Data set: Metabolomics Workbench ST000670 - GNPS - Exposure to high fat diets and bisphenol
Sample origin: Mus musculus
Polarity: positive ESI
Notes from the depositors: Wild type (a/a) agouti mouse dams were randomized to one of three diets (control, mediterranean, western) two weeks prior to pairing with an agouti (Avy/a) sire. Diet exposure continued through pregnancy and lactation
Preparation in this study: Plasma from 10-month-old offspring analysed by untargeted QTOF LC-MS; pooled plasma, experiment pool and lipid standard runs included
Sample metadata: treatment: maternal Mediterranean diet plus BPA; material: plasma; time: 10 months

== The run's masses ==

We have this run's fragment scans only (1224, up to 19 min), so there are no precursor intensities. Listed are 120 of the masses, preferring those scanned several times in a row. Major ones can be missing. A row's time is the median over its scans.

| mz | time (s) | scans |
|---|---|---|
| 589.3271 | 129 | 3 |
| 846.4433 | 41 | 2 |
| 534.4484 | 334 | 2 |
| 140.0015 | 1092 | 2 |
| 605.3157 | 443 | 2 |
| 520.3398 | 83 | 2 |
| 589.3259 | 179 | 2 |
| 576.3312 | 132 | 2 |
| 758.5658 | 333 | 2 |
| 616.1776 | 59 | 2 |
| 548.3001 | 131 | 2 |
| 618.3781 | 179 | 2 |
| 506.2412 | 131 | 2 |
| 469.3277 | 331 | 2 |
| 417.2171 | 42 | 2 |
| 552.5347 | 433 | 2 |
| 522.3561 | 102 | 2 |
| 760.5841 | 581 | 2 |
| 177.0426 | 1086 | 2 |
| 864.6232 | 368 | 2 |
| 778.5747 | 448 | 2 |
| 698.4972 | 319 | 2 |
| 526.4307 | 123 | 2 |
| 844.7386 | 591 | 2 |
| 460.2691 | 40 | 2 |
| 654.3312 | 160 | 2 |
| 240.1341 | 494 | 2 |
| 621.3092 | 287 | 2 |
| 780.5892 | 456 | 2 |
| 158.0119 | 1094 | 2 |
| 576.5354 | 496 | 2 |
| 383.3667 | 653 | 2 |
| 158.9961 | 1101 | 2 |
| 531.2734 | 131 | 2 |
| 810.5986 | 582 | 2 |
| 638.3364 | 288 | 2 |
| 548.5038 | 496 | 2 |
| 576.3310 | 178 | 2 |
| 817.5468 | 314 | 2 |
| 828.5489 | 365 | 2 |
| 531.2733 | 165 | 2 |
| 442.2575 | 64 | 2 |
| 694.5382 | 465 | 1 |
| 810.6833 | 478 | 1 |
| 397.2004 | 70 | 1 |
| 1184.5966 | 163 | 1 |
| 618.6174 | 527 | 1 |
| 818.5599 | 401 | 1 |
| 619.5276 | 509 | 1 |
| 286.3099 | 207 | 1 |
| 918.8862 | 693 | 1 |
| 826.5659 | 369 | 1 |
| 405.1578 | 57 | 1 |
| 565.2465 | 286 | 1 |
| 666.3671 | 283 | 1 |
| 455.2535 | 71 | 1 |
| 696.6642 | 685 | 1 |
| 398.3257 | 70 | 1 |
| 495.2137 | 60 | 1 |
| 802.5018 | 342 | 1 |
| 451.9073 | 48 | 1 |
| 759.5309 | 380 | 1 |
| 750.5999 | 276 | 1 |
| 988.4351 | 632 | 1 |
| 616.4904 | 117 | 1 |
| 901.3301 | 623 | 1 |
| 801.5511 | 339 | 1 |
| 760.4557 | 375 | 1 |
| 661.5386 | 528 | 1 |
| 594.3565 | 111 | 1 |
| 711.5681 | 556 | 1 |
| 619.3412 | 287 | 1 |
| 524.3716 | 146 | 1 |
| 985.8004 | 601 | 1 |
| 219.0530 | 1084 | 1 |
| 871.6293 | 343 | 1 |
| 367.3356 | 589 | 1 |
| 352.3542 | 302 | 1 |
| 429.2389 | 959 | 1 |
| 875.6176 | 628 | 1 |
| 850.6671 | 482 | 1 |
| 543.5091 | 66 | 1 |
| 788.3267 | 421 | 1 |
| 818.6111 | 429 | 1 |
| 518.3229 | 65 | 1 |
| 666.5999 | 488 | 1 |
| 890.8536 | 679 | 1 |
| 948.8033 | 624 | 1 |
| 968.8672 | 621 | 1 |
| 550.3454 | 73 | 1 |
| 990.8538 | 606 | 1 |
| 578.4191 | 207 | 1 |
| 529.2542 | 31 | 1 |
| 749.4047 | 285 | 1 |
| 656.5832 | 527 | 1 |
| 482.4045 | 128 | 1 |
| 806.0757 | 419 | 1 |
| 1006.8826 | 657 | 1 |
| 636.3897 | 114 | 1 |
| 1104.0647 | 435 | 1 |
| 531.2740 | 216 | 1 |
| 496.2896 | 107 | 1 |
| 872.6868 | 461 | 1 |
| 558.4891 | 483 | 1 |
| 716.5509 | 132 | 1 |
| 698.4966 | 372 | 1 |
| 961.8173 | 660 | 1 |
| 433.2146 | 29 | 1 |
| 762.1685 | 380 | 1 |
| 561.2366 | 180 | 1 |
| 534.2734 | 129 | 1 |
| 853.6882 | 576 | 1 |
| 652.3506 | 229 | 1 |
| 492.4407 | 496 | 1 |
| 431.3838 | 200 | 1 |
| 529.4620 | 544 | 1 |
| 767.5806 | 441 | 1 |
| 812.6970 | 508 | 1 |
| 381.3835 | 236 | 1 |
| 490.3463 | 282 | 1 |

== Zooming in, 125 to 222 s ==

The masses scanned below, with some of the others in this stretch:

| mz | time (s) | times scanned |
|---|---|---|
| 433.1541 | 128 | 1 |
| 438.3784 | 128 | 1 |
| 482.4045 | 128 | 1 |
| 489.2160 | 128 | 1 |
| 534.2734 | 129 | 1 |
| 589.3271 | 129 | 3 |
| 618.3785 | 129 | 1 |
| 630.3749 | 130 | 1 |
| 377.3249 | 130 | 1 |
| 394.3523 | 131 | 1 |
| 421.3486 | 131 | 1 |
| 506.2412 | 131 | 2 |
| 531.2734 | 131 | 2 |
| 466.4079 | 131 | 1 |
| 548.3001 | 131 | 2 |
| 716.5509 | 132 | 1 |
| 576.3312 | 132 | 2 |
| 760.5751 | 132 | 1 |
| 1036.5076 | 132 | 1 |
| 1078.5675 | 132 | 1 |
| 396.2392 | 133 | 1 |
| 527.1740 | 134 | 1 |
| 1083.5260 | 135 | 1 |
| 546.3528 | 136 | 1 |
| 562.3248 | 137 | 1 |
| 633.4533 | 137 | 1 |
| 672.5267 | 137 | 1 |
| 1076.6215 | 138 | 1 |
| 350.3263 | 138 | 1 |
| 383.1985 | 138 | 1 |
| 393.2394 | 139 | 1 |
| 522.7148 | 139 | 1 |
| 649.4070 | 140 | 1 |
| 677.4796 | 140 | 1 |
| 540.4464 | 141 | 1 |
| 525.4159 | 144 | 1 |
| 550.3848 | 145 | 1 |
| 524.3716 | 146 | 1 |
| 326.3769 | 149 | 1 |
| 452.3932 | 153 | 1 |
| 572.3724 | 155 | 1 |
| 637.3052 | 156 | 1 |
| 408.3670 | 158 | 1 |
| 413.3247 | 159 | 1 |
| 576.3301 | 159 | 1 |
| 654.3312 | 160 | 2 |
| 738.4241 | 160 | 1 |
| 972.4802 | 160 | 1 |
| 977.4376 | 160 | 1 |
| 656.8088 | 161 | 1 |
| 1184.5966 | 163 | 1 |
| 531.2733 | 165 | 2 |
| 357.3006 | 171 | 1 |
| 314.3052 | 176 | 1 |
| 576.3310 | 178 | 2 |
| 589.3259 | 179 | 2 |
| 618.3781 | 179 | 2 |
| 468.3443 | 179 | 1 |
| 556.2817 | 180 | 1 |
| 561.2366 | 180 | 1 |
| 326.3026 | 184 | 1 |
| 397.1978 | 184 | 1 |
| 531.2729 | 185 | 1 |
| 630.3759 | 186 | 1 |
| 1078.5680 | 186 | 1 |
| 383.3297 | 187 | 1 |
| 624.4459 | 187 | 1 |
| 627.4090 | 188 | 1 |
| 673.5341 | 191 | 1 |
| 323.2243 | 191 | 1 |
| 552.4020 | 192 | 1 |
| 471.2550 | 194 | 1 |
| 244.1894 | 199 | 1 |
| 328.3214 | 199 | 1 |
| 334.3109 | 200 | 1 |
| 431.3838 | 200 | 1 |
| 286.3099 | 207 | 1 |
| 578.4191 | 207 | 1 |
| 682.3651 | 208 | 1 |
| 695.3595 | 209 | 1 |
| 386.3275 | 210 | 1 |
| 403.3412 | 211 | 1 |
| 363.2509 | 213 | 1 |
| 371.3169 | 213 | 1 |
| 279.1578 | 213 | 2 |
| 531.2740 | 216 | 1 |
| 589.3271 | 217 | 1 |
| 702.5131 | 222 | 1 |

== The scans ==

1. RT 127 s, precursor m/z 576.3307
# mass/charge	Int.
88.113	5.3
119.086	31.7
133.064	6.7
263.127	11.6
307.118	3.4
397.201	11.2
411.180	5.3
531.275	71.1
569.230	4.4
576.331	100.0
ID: Losses from the precursor: C2H7N to 531.275. By mass alone: 119.086 C9H11+, 88.113 C5H14N+. Formula candidates: C28H51NO9P+ 0.19; C35H46NO6+ 0.09. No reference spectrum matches.

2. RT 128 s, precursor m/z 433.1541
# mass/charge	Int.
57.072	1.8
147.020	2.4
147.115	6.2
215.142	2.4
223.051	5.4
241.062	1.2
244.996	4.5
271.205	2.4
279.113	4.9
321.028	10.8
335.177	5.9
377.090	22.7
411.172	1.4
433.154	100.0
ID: Losses from the precursor: C4H8 to 377.090, H3PO4 to 335.177. No formula scored well. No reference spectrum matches.

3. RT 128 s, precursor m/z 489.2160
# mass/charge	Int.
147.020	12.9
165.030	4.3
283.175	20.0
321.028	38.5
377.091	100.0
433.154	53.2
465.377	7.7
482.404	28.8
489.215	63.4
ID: Ion formula probably C23H39O7P2+. Another ion of the same compound would help confirm this. Estimated probability 0.78.
Peak formulas, by exact mass:
489.215 C23H39O7P2+ (precursor)
433.154 C19H31O7P2+ (C4H8 lost)
377.091 C15H23O7P2+
321.028 C11H15O7P2+
165.030 C5H10O4P+
147.020 C5H8O3P+

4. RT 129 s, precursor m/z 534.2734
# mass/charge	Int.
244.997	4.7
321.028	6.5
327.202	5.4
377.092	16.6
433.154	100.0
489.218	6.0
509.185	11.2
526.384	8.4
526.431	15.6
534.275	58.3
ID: Formula candidates: C29H41KN3O4+ 0.62. If right, neutral C29H41N3O4, [M+K]+. If C29H41KN3O4+: peaks explained: 489.218 C27H34KN2O4+, 433.154 C23H26KN2O4+, 377.092 C19H18KN2O4+, 327.202 C15H32KN2O3+, 321.028 C15H10KN2O4+, 244.997 C9H6KN2O4+. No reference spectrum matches.

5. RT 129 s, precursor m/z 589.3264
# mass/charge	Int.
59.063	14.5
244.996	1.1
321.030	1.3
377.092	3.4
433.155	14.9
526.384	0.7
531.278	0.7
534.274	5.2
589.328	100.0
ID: Ion formula probably C35H45N2O6+. Another ion of the same compound would help confirm this. Estimated probability 0.86.

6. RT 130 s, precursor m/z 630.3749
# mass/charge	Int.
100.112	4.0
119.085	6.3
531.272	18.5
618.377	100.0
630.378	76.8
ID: Formula candidates: C32H57NO9P+ 0.11. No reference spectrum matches.

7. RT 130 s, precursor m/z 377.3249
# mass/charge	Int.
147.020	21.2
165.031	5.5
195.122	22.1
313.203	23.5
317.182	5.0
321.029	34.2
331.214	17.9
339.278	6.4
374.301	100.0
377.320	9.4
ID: C21H45O5+; most likely C21H44O5 as [M+H]+. No structure assigned.

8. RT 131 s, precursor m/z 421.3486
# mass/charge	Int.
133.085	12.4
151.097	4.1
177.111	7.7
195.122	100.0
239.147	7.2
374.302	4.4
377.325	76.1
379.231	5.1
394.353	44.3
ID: C23H49O6+; most likely C23H48O6 as [M+H]+. No structure assigned. A better scan would help confirm this. Estimated probability 0.75.
Ranked candidates for C23H48O6 [M+H]+:
0.36 2-[2-[2-[2-(2-tridecoxyethoxy)ethoxy]ethoxy]ethoxy]ethanol, CCCCCCCCCCCCCOCCOCCOCCOCCOCCO
0.04 CC(C)CCCCCCCCCCOCCOCCOCCOCCOCCO
0.60 not listed
Peak formulas, by exact mass:
377.325 C21H45O5+ (C2H4O lost)
239.147 C10H23O6+
195.122 C8H19O5+
151.097 C6H15O4+

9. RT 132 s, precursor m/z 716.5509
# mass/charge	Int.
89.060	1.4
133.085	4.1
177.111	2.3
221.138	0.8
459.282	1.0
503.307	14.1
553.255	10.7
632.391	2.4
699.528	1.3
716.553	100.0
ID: C36H78NO12+; most likely C36H74O12 as [M+NH4]+. No structure assigned. Estimated probability 0.80.
Ranked candidates for C36H74O12 [M+NH4]+:
0.45 CCCCCCCCCCCCCCOCCOCCOCCOCCOCCOCCOCCOCCOCCOCCOCCO
0.55 not listed
Peak formulas, by exact mass:
716.553 C36H78NO12+ (precursor)
699.528 C36H75O12+ (NH3 lost)
503.307 C22H47O12+
459.282 C20H43O11+
221.138 C10H21O5+
177.111 C8H17O4+
133.085 C6H13O3+
89.060 C4H9O2+

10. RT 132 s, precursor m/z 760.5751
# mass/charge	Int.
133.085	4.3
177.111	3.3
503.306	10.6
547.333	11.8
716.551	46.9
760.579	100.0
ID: Ion formula probably C38H82NO13+. A better scan would help confirm this.

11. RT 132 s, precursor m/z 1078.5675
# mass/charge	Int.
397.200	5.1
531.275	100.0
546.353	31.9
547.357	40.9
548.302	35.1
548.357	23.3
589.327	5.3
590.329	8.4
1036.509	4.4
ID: Ion formula probably C66H80NO12+. Another ion of the same compound would help confirm this. Some main peaks are unassigned, so the spectrum may be mixed.

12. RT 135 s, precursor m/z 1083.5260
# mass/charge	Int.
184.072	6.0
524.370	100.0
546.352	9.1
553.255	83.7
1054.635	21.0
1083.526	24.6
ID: Ion formula probably C66H76NaO12+. Another ion of the same compound would help confirm this. Some main peaks are unassigned, so the spectrum may be mixed.

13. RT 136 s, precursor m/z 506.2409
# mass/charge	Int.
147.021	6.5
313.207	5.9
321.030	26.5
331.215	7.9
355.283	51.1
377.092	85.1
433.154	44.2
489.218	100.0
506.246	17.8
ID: C23H42NO7P2+; most likely C23H38O7P2 as [M+NH4]+. No structure assigned. Estimated probability 0.79.
Ranked candidates for C23H38O7P2 [M+NH4]+:
0.18 CC(C)(C)c1cc(C(C)(C)C)c(OP2OCC3(CO2)COP(=O)(O)OC3)c(C(C)(C)C)c1 (in silico)
0.82 not listed
Peak formulas, by exact mass:
506.246 C23H42NO7P2+ (precursor)
489.218 C23H39O7P2+ (NH3 lost)
433.154 C19H31O7P2+ (C4H11N lost)
377.092 C15H23O7P2+
355.283 C21H39O4+
331.215 C14H37O4P2+
321.030 C11H15O7P2+
147.021 C5H8O3P+

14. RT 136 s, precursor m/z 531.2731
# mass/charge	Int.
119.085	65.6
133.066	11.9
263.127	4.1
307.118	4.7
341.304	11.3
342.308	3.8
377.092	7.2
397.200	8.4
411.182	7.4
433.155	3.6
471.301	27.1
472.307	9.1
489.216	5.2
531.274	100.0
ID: Ion formula probably C33H39O6+. Another ion of the same compound would help confirm this. Estimated probability 0.70.
Peak formulas, by exact mass:
531.274 C33H39O6+ (precursor)
411.182 C24H27O6+
397.200 C24H29O5+
307.118 C16H19O6+
263.127 C15H19O4+
133.066 C9H9O+
119.085 C9H11+

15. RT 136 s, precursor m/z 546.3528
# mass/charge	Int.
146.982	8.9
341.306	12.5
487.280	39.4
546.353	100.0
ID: Probably LPC 18:0, C26H54NO7P, as [M+Na]+. Estimated probability 0.74.
Peak formulas, by exact mass:
546.353 C26H54NNaO7P+ (precursor)
487.280 C23H45NaO7P+ (C3H9N lost)
341.306 C21H41O3+
146.982 C2H5NaO4P+

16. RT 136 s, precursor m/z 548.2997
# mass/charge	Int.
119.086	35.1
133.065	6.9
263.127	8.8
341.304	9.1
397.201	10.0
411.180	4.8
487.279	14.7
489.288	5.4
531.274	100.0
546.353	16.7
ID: C33H42NO6+; most likely C33H38O6 as [M+NH4]+. No structure assigned. A better scan would help confirm this. Estimated probability 0.84.
Peak formulas, by exact mass:
531.274 C33H39O6+ (NH3 lost)
487.279 C32H39O4+ (CH3NO2 lost)
411.180 C24H27O6+
397.201 C24H29O5+
263.127 C15H19O4+
133.065 C9H9O+
119.086 C9H11+

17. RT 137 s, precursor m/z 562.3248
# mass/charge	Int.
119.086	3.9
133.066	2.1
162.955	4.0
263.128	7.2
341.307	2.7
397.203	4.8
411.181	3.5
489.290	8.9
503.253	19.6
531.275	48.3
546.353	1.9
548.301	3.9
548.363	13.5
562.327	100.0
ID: Comes out with scan 15, and the two masses fit one molecule, C26H54NO7P, as [M+Na]+ there and [M+K]+ here. From this scan alone: Losses from the precursor: C3H9N to 503.253. By mass alone: 119.086 C9H11+. No formula scored well. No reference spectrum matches.

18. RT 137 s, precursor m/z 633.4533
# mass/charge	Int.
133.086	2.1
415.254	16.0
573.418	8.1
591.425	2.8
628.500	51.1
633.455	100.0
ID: Ion formula probably C32H66NaO10+. Another ion of the same compound would help confirm this.

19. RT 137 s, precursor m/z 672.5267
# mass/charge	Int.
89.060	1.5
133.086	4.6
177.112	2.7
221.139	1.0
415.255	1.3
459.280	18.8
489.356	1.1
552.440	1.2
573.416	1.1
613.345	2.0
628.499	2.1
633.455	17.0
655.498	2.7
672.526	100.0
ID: C34H74NO11+; most likely C34H70O11 as [M+NH4]+. No structure assigned. A better scan would help confirm this. Estimated probability 0.80.
Ranked candidates for C34H70O11 [M+NH4]+:
0.25 CCCCCCCCCCCCCCOCCOCCOCCOCCOCCOCCOCCOCCOCCOCCO
0.04 CCCCCCCCCCCCC(C)OCCOCCOCCOCCOCCOCCOCCOCCOCCOCCO (in silico)
0.71 not listed
Peak formulas, by exact mass:
672.526 C34H74NO11+ (precursor)
655.498 C34H71O11+ (NH3 lost)
459.280 C20H43O11+
415.255 C18H39O10+
221.139 C10H21O5+
177.112 C8H17O4+
133.086 C6H13O3+
89.060 C4H9O2+

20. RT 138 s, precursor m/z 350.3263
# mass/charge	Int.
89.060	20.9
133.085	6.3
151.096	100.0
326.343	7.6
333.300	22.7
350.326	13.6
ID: [M+NH4]+ of C19H40O4; a weak lead is 2-[2-(2-tridecoxyethoxy)ethoxy]ethanol, CCCCCCCCCCCCCOCCOCCOCCO or something close to it. Estimated probability 0.51.
Peak formulas, by exact mass:
350.326 C19H44NO4+ (precursor)
333.300 C19H41O4+ (NH3 lost)
151.096 C6H15O4+

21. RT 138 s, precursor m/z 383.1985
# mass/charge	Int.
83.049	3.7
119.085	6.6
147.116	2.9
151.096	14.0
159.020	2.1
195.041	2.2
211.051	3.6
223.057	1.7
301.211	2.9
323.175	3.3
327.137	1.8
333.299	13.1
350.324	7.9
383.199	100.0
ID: Losses from the precursor: C4H8 to 327.137, C2H4O2 to 323.175. No formula scored well. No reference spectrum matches.

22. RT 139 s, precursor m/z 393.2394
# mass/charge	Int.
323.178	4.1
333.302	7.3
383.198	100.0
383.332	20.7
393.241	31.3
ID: The ion is C21H38KO4+. Another ion of the same compound would help confirm this. Some main peaks are unassigned, so the spectrum may be mixed.

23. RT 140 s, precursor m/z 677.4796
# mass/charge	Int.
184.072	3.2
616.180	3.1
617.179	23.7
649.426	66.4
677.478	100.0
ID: Elutes with scan 19, and the two masses fit one molecule, C34H70O11, as [M+NH4]+ there and [M+Na]+ here. The ion is then C34H70NaO11+.

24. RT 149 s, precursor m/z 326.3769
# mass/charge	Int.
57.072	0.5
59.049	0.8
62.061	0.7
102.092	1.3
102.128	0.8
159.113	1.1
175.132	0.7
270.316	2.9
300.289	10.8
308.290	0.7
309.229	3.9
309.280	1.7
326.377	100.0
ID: Losses from the precursor: C4H8 to 270.316. By mass alone: 102.128 C6H16N+, 62.061 C2H8NO+, 59.049 C3H7O+. No formula scored well. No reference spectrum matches.

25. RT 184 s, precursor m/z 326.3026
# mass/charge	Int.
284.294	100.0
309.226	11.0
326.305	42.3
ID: Losses from the precursor: C2H2O to 284.294. Formula candidates: C20H40NO2+ 0.34. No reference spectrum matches.

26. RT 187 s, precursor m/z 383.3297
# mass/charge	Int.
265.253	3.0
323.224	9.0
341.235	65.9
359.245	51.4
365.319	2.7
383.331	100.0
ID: Ion formula probably C27H43O+. The call may need more than this one scan. Some main peaks are unassigned, so the spectrum may be mixed.

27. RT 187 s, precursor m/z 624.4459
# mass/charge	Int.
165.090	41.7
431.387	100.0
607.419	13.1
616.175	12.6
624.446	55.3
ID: C35H62NO8+; most likely C35H58O8 as [M+NH4]+. No structure assigned. Estimated probability 1.00. Class: Prenol lipids.
Ranked candidates for C35H58O8 [M+NH4]+:
0.23 Cc1c(C)c2c(c(C)c1OC1OC(C(=O)O)C(O)C(O)C1O)CCC(C)(CCCC(C)CCCC(C)CCCC(C)C)O2 (in silico)
0.77 not listed
Peak formulas, by exact mass:
624.446 C35H62NO8+ (precursor)
607.419 C35H59O8+ (NH3 lost)
431.387 C29H51O2+
165.090 C10H13O2+

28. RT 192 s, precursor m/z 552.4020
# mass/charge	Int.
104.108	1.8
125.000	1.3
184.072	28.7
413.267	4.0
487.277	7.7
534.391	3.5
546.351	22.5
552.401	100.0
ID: Level 3: LPC 20:0 | C28H58NO7P | [M+H]+. Branching and the place of the chain on the backbone are not determined.
Peak formulas, by exact mass:
552.401 C28H59NO7P+ (precursor)
534.391 C28H57NO6P+ (H2O lost)
413.267 C19H42O7P+
184.072 C5H15NO4P+
125.000 C2H6O4P+
104.108 C5H14NO+

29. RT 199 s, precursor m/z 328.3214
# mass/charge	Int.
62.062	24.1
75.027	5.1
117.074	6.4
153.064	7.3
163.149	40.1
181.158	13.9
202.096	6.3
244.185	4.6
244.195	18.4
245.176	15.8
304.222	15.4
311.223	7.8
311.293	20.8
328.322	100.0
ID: Ion formula probably C20H42NO2+.

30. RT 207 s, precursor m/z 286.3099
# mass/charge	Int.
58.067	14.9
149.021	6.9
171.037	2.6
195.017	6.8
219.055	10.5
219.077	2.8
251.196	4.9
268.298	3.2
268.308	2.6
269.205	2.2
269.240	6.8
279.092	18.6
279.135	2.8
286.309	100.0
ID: Ion formula probably C18H40NO+. A better scan would help confirm this.

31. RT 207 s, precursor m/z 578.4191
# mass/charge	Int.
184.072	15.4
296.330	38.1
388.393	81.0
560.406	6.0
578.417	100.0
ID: Probably PC O-22:1, C30H60NO7P, as [M+H]+. Estimated probability 0.72.
Peak formulas, by exact mass:
578.417 C30H61NO7P+ (precursor)
560.406 C30H59NO6P+ (H2O lost)
388.393 C27H50N+
296.330 C20H42N+
184.072 C5H15NO4P+

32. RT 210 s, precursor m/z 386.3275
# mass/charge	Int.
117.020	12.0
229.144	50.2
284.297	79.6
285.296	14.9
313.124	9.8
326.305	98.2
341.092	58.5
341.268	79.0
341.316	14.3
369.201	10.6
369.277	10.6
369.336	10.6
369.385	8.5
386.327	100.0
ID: Ion formula probably C22H44NO4+. Estimated probability 0.84.
Peak formulas, by exact mass:
386.327 C22H44NO4+ (precursor)
341.268 C20H37O4+ (C2H7N lost)
326.305 C20H40NO2+ (C2H4O2 lost)
284.297 C18H38NO+
229.144 C12H21O4+

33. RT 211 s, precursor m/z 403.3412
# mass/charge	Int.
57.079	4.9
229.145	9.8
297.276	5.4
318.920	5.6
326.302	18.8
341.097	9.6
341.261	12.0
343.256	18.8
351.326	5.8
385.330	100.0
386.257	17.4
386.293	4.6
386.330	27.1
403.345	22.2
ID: C23H47O5+; most likely C23H46O5 as [M+H]+. No structure assigned. A better scan would help confirm this. Estimated probability 0.91.
Ranked candidates for C23H46O5 [M+H]+:
0.13 [3-hydroxy-2,2-bis(hydroxymethyl)propyl] octadecanoate, CCCCCCCCCCCCCCCCCC(=O)OCC(CO)(CO)CO
0.07 [2-hydroxy-3-(2-hydroxyethoxy)propyl] octadecanoate, CCCCCCCCCCCCCCCCCC(=O)OCC(O)COCCO
0.80 not listed
Peak formulas, by exact mass:
403.345 C23H47O5+ (precursor)
385.330 C23H45O4+ (H2O lost)
297.276 C19H37O2+

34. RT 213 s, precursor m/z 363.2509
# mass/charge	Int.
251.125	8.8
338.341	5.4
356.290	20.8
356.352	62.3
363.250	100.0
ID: The ion is C20H36NaO4+. Another ion of the same compound would help confirm this.

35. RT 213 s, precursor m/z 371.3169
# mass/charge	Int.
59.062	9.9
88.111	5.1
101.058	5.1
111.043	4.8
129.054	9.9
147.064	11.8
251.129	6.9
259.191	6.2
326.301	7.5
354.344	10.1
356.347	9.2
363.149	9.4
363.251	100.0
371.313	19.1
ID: The ion is C22H43O4+. A better scan would help confirm this. Some main peaks are unassigned, so the spectrum may be mixed.

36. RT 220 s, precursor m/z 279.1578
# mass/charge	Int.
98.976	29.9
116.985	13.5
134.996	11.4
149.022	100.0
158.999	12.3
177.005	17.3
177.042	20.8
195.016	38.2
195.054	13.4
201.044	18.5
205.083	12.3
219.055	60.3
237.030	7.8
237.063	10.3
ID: The ion is C16H23O4+. Possibly formed in the source.

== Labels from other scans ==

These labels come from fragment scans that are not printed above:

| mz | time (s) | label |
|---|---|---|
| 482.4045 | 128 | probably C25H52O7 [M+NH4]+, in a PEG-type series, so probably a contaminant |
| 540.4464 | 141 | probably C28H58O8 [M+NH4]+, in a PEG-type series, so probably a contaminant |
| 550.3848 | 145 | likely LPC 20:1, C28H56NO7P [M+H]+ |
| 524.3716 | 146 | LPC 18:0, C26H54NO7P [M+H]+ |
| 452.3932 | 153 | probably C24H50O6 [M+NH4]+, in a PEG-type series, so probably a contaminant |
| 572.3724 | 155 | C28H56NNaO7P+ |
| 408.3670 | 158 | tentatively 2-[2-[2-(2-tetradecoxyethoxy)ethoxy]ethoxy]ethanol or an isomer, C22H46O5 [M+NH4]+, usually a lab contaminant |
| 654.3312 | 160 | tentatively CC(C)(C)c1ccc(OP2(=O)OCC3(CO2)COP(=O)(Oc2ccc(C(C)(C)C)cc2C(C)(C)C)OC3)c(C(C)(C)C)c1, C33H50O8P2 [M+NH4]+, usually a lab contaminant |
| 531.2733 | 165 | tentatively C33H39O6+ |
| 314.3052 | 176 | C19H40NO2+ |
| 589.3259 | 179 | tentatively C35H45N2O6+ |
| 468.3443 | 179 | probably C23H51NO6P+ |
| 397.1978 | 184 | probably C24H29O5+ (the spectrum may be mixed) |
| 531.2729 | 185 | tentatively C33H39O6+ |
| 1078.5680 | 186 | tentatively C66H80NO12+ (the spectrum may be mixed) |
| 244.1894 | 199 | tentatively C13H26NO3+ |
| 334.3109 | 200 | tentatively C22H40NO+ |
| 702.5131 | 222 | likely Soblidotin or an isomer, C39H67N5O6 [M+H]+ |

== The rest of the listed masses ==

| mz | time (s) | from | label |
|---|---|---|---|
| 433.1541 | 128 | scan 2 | unassigned |
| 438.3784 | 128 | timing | probably [M+NH4]+ of the molecule that gives 421.3486 (C23H48O6) |
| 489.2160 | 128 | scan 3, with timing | probably [M+H]+ of the molecule that gives 506.2412 (C23H38O7P2) |
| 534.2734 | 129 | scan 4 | unassigned |
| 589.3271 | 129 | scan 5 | tentatively C35H45N2O6+ |
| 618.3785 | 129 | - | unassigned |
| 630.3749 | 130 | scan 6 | unassigned |
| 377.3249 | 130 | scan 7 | probably C21H44O5 [M+H]+ |
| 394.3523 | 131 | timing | probably [M+NH4]+ of the molecule that gives 377.3249 (C21H44O5) |
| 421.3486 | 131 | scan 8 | probably C23H48O6 [M+H]+ |
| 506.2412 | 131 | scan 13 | probably C23H38O7P2 [M+NH4]+ |
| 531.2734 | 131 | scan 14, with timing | probably [M+H]+ of the molecule that gives 548.3001 (C33H38O6) |
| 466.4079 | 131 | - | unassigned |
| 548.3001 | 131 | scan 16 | probably C33H38O6 [M+NH4]+ |
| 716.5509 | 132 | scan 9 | probably C36H74O12 [M+NH4]+ |
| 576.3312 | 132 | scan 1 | unassigned |
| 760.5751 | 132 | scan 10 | tentatively C38H82NO13+ |
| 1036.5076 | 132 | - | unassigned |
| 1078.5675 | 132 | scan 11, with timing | probably [2M+NH4]+ of the molecule that gives 548.3001 (C33H38O6) |
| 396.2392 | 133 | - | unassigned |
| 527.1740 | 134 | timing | probably [M+K]+ of the molecule that gives 506.2412 (C23H38O7P2) |
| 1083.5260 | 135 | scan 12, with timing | probably [2M+Na]+ of the molecule that gives 548.3001 (C33H38O6) |
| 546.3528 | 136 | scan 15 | likely LPC 18:0, C26H54NO7P [M+Na]+ |
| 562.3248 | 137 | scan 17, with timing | probably [M+K]+ of the molecule that gives 546.3528 (likely LPC 18:0) |
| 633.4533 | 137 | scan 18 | tentatively C32H66NaO10+ |
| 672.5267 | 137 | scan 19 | probably C34H70O11 [M+NH4]+ |
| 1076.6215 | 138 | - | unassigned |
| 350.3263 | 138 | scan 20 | tentatively 2-[2-(2-tridecoxyethoxy)ethoxy]ethanol or an isomer, C19H40O4 [M+NH4]+, usually a lab contaminant |
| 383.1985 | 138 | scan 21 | unassigned |
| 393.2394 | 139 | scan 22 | probably C21H38KO4+ (the spectrum may be mixed) |
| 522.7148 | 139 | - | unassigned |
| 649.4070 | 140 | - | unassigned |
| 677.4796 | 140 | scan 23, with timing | probably [M+Na]+ of the molecule that gives 672.5267 (C34H70O11) |
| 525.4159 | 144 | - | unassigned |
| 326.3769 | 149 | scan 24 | unassigned |
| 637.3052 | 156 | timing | probably [M+H]+ of the molecule that gives 654.3312 (C33H50O8P2), usually a lab contaminant |
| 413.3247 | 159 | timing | probably [M+Na]+ of the molecule that gives 408.3670 (C22H46O5), usually a lab contaminant |
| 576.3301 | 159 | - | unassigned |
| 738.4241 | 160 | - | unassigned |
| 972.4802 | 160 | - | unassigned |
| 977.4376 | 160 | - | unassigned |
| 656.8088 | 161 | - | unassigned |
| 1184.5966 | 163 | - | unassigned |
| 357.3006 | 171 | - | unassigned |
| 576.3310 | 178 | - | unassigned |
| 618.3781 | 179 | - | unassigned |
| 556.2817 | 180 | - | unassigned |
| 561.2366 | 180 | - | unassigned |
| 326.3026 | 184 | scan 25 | unassigned |
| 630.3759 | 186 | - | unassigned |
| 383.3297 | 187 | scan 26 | tentatively C27H43O+ (the spectrum may be mixed) |
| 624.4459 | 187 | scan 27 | probably C35H58O8 [M+NH4]+ |
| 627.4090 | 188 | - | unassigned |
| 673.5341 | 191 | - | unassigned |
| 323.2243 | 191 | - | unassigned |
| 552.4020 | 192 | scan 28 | LPC 20:0, C28H58NO7P [M+H]+ |
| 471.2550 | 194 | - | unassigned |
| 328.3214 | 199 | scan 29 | tentatively C20H42NO2+ |
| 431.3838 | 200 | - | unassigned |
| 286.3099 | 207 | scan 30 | tentatively C18H40NO+ |
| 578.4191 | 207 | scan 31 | likely PC O-22:1, C30H60NO7P [M+H]+ |
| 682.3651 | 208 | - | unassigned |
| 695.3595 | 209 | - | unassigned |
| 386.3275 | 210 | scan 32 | tentatively C22H44NO4+ |
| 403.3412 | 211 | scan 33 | probably C23H46O5 [M+H]+ |
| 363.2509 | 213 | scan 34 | probably C20H36NaO4+ |
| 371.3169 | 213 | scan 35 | probably C22H43O4+ (the spectrum may be mixed) |
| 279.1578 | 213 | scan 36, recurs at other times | probably C16H23O4+ (perhaps background, or a peak's tail) |
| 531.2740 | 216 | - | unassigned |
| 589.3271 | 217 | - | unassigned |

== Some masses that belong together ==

- At 130 s, 2 masses probably come from one molecule, C21H44O5: 377.3249 [M+H]+ and 394.3523 [M+NH4]+.
- At 131 s, 2 masses probably come from one molecule, C23H48O6: 421.3486 [M+H]+ and 438.3784 [M+NH4]+.
- At 131 s, 3 masses probably come from one molecule, C23H38O7P2: 506.2412 [M+NH4]+, 489.2160 [M+H]+ and 527.1740 [M+K]+.
- At 131 s, 4 masses probably come from one molecule, C33H38O6: 548.3001 [M+NH4]+, 531.2734 [M+H]+, 1083.5260 [2M+Na]+ and 1078.5675 [2M+NH4]+.
- At 136 s, 2 masses probably come from one molecule, likely LPC 18:0 (C26H54NO7P): 546.3528 [M+Na]+ and 562.3248 [M+K]+.
- At 137 s, 2 masses probably come from one molecule, C34H70O11: 672.5267 [M+NH4]+ and 677.4796 [M+Na]+.
- At 158 s, 2 masses probably come from one molecule, tentatively 2-[2-[2-(2-tetradecoxyethoxy)ethoxy]ethoxy]ethanol or an isomer (C22H46O5), usually a lab contaminant: 408.3670 [M+NH4]+ and 413.3247 [M+Na]+.
- At 160 s, 2 masses probably come from one molecule, tentatively CC(C)(C)c1ccc(OP2(=O)OCC3(CO2)COP(=O)(Oc2ccc(C(C)(C)C)cc2C(C)(C)C)OC3)c(C(C)(C)C)c1 (C33H50O8P2), usually a lab contaminant: 654.3312 [M+NH4]+ and 637.3052 [M+H]+.